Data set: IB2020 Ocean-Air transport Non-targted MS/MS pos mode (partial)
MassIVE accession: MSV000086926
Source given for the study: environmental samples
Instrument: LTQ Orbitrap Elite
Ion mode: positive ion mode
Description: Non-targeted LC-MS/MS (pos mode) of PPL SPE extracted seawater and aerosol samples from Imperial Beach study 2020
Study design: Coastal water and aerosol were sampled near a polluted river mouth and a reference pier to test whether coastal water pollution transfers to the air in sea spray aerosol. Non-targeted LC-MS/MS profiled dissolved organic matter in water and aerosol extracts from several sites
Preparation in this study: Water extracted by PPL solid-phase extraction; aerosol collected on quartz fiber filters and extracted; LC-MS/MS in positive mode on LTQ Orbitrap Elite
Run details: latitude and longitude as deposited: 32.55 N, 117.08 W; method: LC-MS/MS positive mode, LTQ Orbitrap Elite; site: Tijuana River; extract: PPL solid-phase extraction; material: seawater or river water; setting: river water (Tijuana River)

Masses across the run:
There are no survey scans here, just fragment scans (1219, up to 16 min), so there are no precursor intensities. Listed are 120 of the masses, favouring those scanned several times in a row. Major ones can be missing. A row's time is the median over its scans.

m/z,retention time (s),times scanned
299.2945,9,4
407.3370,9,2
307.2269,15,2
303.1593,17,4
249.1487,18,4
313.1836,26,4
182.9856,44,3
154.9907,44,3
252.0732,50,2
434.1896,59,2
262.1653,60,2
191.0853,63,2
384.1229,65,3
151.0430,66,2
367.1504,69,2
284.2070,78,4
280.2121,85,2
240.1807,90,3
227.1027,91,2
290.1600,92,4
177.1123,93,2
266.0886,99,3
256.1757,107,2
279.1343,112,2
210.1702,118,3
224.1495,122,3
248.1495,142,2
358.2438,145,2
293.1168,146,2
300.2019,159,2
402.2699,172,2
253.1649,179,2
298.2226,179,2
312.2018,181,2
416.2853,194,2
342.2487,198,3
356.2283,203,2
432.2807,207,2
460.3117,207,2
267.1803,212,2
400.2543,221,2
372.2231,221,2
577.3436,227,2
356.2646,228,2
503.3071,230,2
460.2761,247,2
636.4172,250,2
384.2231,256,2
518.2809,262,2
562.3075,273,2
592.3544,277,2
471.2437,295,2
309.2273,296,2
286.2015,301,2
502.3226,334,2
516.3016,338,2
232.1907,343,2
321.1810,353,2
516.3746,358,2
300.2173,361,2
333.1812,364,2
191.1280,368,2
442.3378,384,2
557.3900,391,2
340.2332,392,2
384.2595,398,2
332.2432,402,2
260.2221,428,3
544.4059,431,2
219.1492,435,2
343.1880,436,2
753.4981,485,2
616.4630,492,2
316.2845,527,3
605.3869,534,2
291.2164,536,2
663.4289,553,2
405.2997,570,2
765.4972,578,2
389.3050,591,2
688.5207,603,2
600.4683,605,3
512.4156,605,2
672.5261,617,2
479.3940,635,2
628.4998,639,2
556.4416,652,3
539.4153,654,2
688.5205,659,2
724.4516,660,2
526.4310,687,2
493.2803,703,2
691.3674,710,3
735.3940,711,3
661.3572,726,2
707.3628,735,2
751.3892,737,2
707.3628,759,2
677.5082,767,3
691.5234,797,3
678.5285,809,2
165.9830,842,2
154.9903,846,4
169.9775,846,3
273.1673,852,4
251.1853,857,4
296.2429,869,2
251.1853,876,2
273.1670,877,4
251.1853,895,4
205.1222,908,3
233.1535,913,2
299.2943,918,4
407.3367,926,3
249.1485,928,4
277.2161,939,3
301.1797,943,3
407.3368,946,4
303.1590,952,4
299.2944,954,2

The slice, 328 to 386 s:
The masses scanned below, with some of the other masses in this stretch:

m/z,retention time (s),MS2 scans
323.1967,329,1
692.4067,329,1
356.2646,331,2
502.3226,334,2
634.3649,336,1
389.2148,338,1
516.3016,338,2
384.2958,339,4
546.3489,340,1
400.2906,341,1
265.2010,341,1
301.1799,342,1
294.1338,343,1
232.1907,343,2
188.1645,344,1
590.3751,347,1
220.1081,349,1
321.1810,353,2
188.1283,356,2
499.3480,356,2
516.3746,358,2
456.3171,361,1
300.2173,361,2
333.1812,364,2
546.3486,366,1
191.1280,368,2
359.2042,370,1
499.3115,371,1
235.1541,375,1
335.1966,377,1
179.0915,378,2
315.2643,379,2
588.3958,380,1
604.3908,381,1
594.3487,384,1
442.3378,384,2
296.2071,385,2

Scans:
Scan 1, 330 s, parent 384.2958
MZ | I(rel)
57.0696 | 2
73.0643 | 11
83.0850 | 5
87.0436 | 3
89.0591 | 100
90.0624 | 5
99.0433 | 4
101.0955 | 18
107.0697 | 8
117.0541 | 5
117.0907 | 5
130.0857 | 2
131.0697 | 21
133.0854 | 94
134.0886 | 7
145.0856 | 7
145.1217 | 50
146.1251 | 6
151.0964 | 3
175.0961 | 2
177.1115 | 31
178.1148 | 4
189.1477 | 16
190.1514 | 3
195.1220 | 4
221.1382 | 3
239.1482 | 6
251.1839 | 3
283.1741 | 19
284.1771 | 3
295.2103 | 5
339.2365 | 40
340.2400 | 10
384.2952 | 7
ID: C18H42NO7+; most likely C18H38O7 as [M+NH4]+. No structure assigned. (p = 0.98). Likely class: Organooxygen compounds.
Annotated peaks:
  384.2952 = C18H42NO7+ precursor
  339.2365 = C16H35O7+ (loss of C2H7N)
  295.2103 = C14H31O6+ (loss of C4H11NO)
  283.1741 = C12H27O7+
  239.1482 = C10H23O6+
  195.1220 = C8H19O5+
  189.1477 = C10H21O3+
  177.1115 = C8H17O4+
  145.1217 = C8H17O2+
  145.0856 = C7H13O3+
  131.0697 = C6H11O3+
  117.0907 = C6H13O2+
  117.0541 = C5H9O3+
  107.0697 = C4H11O3+
  101.0955 = C6H13O+
  89.0591 = C4H9O2+
  83.0850 = C6H11+
  73.0643 = C4H9O+
Chance of each structure for C18H38O7 [M+NH4]+:
  18% CCCCOCCOCCOCCOCCOCCOCCOCC
  82% something else

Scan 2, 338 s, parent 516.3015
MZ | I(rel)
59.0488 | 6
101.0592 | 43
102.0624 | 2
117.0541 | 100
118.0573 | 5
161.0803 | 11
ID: C22H46NO12+; most likely C22H42O12 as [M+NH4]+. No structure assigned. (p = 0.98). Likely class: Carboxylic acids and derivatives.
Annotated peaks:
  161.0803 = C7H13O4+
  117.0541 = C5H9O3+
  101.0592 = C5H9O2+
  59.0488 = C3H7O+
Chance of each structure for C22H42O12 [M+NH4]+:
  6% CCOC(=O)CCOCCOCCOCCOCCOCCOCCOCCOCC(=O)OC
  5% COC(=O)COCCOCCOCCOCCOCCOCCOCCOCCOCC(C)=O (in silico)
  3% COC(=O)CCCOCCOCCOCCOCCOCCOCCOCCOCC(=O)OC (in silico)
  86% something else

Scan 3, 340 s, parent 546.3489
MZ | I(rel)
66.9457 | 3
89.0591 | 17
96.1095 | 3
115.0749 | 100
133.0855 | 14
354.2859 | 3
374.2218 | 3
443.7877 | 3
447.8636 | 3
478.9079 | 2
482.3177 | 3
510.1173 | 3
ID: C24H52NO12+; most likely C24H48O12 as [M+NH4]+. No structure assigned. (p = 0.97).
Annotated peaks:
  115.0749 = C6H11O2+
  89.0591 = C4H9O2+
Chance of each structure for C24H48O12 [M+NH4]+:
  34% CC(C)C(=O)OCCOCCOCCOCCOCCOCCOCCOCCOCCOCCO
  9% CCCC(=O)OCCOCCOCCOCCOCCOCCOCCOCCOCCOCCO (in silico)
  5% C=COCCOCCOCCOCCOCCOCCOCCOCCOCCOCCOCCO
  52% something else

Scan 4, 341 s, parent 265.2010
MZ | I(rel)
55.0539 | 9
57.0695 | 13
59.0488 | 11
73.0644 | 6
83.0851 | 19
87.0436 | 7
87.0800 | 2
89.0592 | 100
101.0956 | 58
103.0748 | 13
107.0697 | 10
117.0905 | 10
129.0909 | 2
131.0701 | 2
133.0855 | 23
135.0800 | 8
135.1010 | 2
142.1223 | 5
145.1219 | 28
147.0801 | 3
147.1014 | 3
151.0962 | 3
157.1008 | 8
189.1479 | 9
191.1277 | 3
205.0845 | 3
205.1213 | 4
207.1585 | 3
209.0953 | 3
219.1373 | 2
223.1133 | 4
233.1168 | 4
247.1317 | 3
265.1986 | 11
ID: C13H29O5+; most likely C13H28O5 as [M+H]+. No structure assigned. (p = 0.97). Likely class: Organooxygen compounds.
Annotated peaks:
  265.1986 = C13H29O5+ precursor
  189.1479 = C10H21O3+ (loss of C3H8O2)
  145.1219 = C8H17O2+
  135.0800 = C9H11O+
  117.0905 = C6H13O2+
  107.0697 = C4H11O3+
  103.0748 = C5H11O2+
  101.0956 = C6H13O+
  89.0592 = C4H9O2+
  87.0436 = C4H7O2+
  83.0851 = C6H11+
  73.0644 = C4H9O+
  59.0488 = C3H7O+
  57.0695 = C4H9+
  55.0539 = C4H7+
Chance of each structure for C13H28O5 [M+H]+:
  23% 1-[2-[2-(2-butoxyethoxy)ethoxy]ethoxy]propan-2-ol, CCCCOCCOCCOCCOCC(C)O
  5% 3-[2-[2-(2-butoxyethoxy)ethoxy]ethoxy]propan-1-ol, CCCCOCCOCCOCCOCCCO (in silico)
  72% something else

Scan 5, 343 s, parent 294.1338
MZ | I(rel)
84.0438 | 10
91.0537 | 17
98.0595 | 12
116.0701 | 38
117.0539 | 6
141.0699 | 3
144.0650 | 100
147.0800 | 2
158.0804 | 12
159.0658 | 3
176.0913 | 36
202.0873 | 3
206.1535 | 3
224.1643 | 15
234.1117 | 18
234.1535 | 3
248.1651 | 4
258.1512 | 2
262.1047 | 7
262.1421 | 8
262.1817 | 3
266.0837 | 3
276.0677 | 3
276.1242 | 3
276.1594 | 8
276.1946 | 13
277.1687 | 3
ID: Composition C15H20NO5+; not identified further. (p = 1.00). Likely class: Carboxylic acids and derivatives.
Annotated peaks:
  234.1117 = C13H16NO3+ (loss of C2H4O2)
  176.0913 = C7H14NO4+
  158.0804 = C7H12NO3+
  144.0650 = C6H10NO3+
  117.0539 = C5H9O3+
  116.0701 = C5H10NO2+
  98.0595 = C5H8NO+
  91.0537 = C7H7+
  84.0438 = C4H6NO+

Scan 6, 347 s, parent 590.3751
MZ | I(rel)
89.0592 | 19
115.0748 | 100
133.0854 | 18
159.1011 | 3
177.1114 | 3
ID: C26H56NO13+; most likely C26H52O13 as [M+NH4]+. No structure assigned. (p = 0.96).
Annotated peaks:
  115.0748 = C6H11O2+
  89.0592 = C4H9O2+
Chance of each structure for C26H52O13 [M+NH4]+:
  34% CCCC(=O)OCCOCCOCCOCCOCCOCCOCCOCCOCCOCCOCCO
  9% C=COCCOCCOCCOCCOCCOCCOCCOCCOCCOCCOCCOCCO
  4% CC(C)C(=O)OCCOCCOCCOCCOCCOCCOCCOCCOCCOCCOCCO (in silico)
  53% something else

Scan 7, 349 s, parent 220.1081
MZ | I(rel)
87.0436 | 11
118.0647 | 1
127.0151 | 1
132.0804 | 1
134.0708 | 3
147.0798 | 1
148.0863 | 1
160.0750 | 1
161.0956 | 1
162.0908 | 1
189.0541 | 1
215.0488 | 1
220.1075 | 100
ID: C11H14N3O2+; most likely C11H13N3O2 as [M+H]+. No structure assigned. (p = 0.78).
Annotated peaks:
  220.1075 = C11H14N3O2+ precursor
  162.0908 = C10H12NO+ (loss of CH2N2O)
  160.0750 = C10H10NO+ (loss of CH4N2O)
  148.0863 = C8H10N3+ (loss of C3H4O2)
  147.0798 = C10H11O+ (loss of CH3N3O)
  134.0708 = C7H8N3+ (loss of C4H6O2)
  132.0804 = C9H10N+ (loss of C2H4N2O2)
  118.0647 = C8H8N+
  87.0436 = C4H7O2+

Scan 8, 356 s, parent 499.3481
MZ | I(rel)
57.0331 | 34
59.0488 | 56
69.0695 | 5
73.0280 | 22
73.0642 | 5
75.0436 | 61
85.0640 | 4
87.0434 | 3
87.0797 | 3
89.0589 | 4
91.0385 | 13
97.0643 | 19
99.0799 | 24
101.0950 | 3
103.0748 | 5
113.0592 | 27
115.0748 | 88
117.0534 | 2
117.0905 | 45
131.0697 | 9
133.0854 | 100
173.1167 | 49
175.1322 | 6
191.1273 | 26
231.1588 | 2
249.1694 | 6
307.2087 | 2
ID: Composition C24H51O10+; not identified further. (p = 0.97).
Annotated peaks:
  249.1694 = C12H25O5+
  191.1273 = C9H19O4+
  175.1322 = C9H19O3+
  173.1167 = C9H17O3+
  131.0697 = C6H11O3+
  117.0905 = C6H13O2+
  115.0748 = C6H11O2+
  113.0592 = C6H9O2+
  103.0748 = C5H11O2+
  99.0799 = C6H11O+
  97.0643 = C6H9O+
  91.0385 = C3H7O3+
  75.0436 = C3H7O2+
  73.0642 = C4H9O+
  73.0280 = C3H5O2+
  69.0695 = C5H9+
  59.0488 = C3H7O+
  57.0331 = C3H5O+

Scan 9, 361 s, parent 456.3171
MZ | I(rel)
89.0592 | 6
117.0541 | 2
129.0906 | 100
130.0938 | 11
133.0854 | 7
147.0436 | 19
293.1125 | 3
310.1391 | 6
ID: C21H46NO9+; most likely C21H42O9 as [M+NH4]+. No structure assigned. (p = 1.00).
Annotated peaks:
  147.0436 = C9H7O2+
  129.0906 = C7H13O2+
  89.0592 = C4H9O2+
Chance of each structure for C21H42O9 [M+NH4]+:
  7% CCOCCOCCOCCOCCOCCOCCOCCOC(=O)C(C)CC
  5% CCCCC(=O)OCCOCCOCCOCCOCCOCCOCCOCC (in silico)
  88% something else

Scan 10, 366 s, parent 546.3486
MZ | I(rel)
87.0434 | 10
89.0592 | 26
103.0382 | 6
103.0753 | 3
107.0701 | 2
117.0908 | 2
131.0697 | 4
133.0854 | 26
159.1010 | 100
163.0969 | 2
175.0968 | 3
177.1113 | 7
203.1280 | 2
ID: C24H52NO12+; most likely C24H48O12 as [M+NH4]+. No structure assigned. (p = 0.99). Likely class: Carboxylic acids and derivatives.
Annotated peaks:
  177.1113 = C8H17O4+
  159.1010 = C8H15O3+
  103.0382 = C4H7O3+
  89.0592 = C4H9O2+
  87.0434 = C4H7O2+
Chance of each structure for C24H48O12 [M+NH4]+:
  10% CCCCOC(=O)COCCOCCOCCOCCOCCOCCOCCOCCOCCO (in silico)
  90% something else

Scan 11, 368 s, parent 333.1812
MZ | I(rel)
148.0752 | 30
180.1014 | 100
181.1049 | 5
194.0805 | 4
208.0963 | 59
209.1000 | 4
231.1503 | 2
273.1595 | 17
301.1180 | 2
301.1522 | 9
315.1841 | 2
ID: C18H25N2O4+; most likely C18H24N2O4 as [M+H]+. No structure assigned. (p = 0.95).
Annotated peaks:
  301.1522 = C17H21N2O3+ (loss of CH4O)
  273.1595 = C16H21N2O2+ (loss of C2H4O2)
  208.0963 = C11H14NO3+
  180.1014 = C10H14NO2+
  148.0752 = C9H10NO+

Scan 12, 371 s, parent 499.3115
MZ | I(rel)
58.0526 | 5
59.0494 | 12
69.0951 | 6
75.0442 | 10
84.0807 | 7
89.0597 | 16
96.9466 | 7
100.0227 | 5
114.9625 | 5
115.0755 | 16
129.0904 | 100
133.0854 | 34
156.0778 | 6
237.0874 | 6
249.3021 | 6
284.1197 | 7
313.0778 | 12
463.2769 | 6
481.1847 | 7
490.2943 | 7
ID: Best ion formula, uncertain: C23H47O11+. This ion alone may not settle the call. (p = 0.88).
Annotated peaks:
  129.0904 = C7H13O2+
  115.0755 = C6H11O2+
  89.0597 = C4H9O2+
  75.0442 = C3H7O2+
  59.0494 = C3H7O+

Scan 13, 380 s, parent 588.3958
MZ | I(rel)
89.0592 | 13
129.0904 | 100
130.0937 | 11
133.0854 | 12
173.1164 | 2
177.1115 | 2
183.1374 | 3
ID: C27H58NO12+; most likely C27H54O12 as [M+NH4]+. No structure assigned. (p = 0.99).
Annotated peaks:
  129.0904 = C7H13O2+
  89.0592 = C4H9O2+

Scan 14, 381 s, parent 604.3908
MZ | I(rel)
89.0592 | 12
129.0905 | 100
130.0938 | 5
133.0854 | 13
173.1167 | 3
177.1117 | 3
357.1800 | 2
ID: C27H58NO13+; most likely C27H54O13 as [M+NH4]+. No structure assigned. (p = 0.98).
Annotated peaks:
  129.0905 = C7H13O2+
  89.0592 = C4H9O2+
Chance of each structure for C27H54O13 [M+NH4]+:
  23% CCC(C)C(=O)OCCOCCOCCOCCOCCOCCOCCOCCOCCOCCOCCO
  6% CC(C)CC(=O)OCCOCCOCCOCCOCCOCCOCCOCCOCCOCCOCCO (in silico)
  5% CCCCC(=O)OCCOCCOCCOCCOCCOCCOCCOCCOCCOCCOCCO (in silico)
  66% something else

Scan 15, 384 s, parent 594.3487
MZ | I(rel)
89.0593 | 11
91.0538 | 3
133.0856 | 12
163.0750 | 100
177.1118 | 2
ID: C28H52NO12+; most likely C28H48O12 as [M+NH4]+. No structure assigned. (p = 0.94). Likely class: Benzene and substituted derivatives.
Annotated peaks:
  163.0750 = C10H11O2+
  89.0593 = C4H9O2+
Chance of each structure for C28H48O12 [M+NH4]+:
  21% O=C(Cc1ccccc1)OCCOCCOCCOCCOCCOCCOCCOCCOCCOCCO (in silico)
  4% O=C(CCOCCOCCOCCOCCOCCOCCOCCOCCOCCO)OCc1ccccc1
  75% something else

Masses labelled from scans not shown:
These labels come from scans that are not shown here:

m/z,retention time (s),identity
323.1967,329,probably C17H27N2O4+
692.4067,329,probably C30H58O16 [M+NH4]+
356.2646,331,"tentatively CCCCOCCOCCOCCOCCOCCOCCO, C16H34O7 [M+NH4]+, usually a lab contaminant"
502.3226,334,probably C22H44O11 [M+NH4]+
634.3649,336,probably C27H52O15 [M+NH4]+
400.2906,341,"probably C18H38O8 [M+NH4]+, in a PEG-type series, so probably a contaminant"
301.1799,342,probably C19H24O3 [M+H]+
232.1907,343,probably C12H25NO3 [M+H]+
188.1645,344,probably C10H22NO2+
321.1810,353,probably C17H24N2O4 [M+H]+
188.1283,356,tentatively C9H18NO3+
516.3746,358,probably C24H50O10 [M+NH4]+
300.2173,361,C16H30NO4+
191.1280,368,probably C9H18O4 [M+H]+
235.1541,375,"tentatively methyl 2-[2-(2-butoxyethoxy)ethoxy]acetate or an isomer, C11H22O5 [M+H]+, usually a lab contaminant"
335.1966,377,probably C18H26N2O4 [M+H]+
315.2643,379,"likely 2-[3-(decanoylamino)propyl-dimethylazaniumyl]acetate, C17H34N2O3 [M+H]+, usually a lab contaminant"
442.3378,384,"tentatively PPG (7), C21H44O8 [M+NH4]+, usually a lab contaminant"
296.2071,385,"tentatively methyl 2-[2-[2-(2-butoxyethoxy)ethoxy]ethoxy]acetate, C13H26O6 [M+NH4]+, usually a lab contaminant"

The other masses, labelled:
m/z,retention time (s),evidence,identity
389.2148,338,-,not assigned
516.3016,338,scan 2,probably C22H42O12 [M+NH4]+
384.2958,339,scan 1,probably C18H38O7 [M+NH4]+
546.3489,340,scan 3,probably C24H48O12 [M+NH4]+
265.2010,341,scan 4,probably C13H28O5 [M+H]+
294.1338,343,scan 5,C15H20NO5+
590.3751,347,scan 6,probably C26H52O13 [M+NH4]+
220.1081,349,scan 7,probably C11H13N3O2 [M+H]+
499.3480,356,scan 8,C24H51O10+
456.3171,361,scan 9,probably C21H42O9 [M+NH4]+
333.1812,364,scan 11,probably C18H24N2O4 [M+H]+
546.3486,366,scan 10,probably C24H48O12 [M+NH4]+
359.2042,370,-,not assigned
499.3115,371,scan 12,tentatively C23H47O11+
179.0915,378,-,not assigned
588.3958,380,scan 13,probably C27H54O12 [M+NH4]+
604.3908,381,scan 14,probably C27H54O13 [M+NH4]+
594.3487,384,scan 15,probably C28H48O12 [M+NH4]+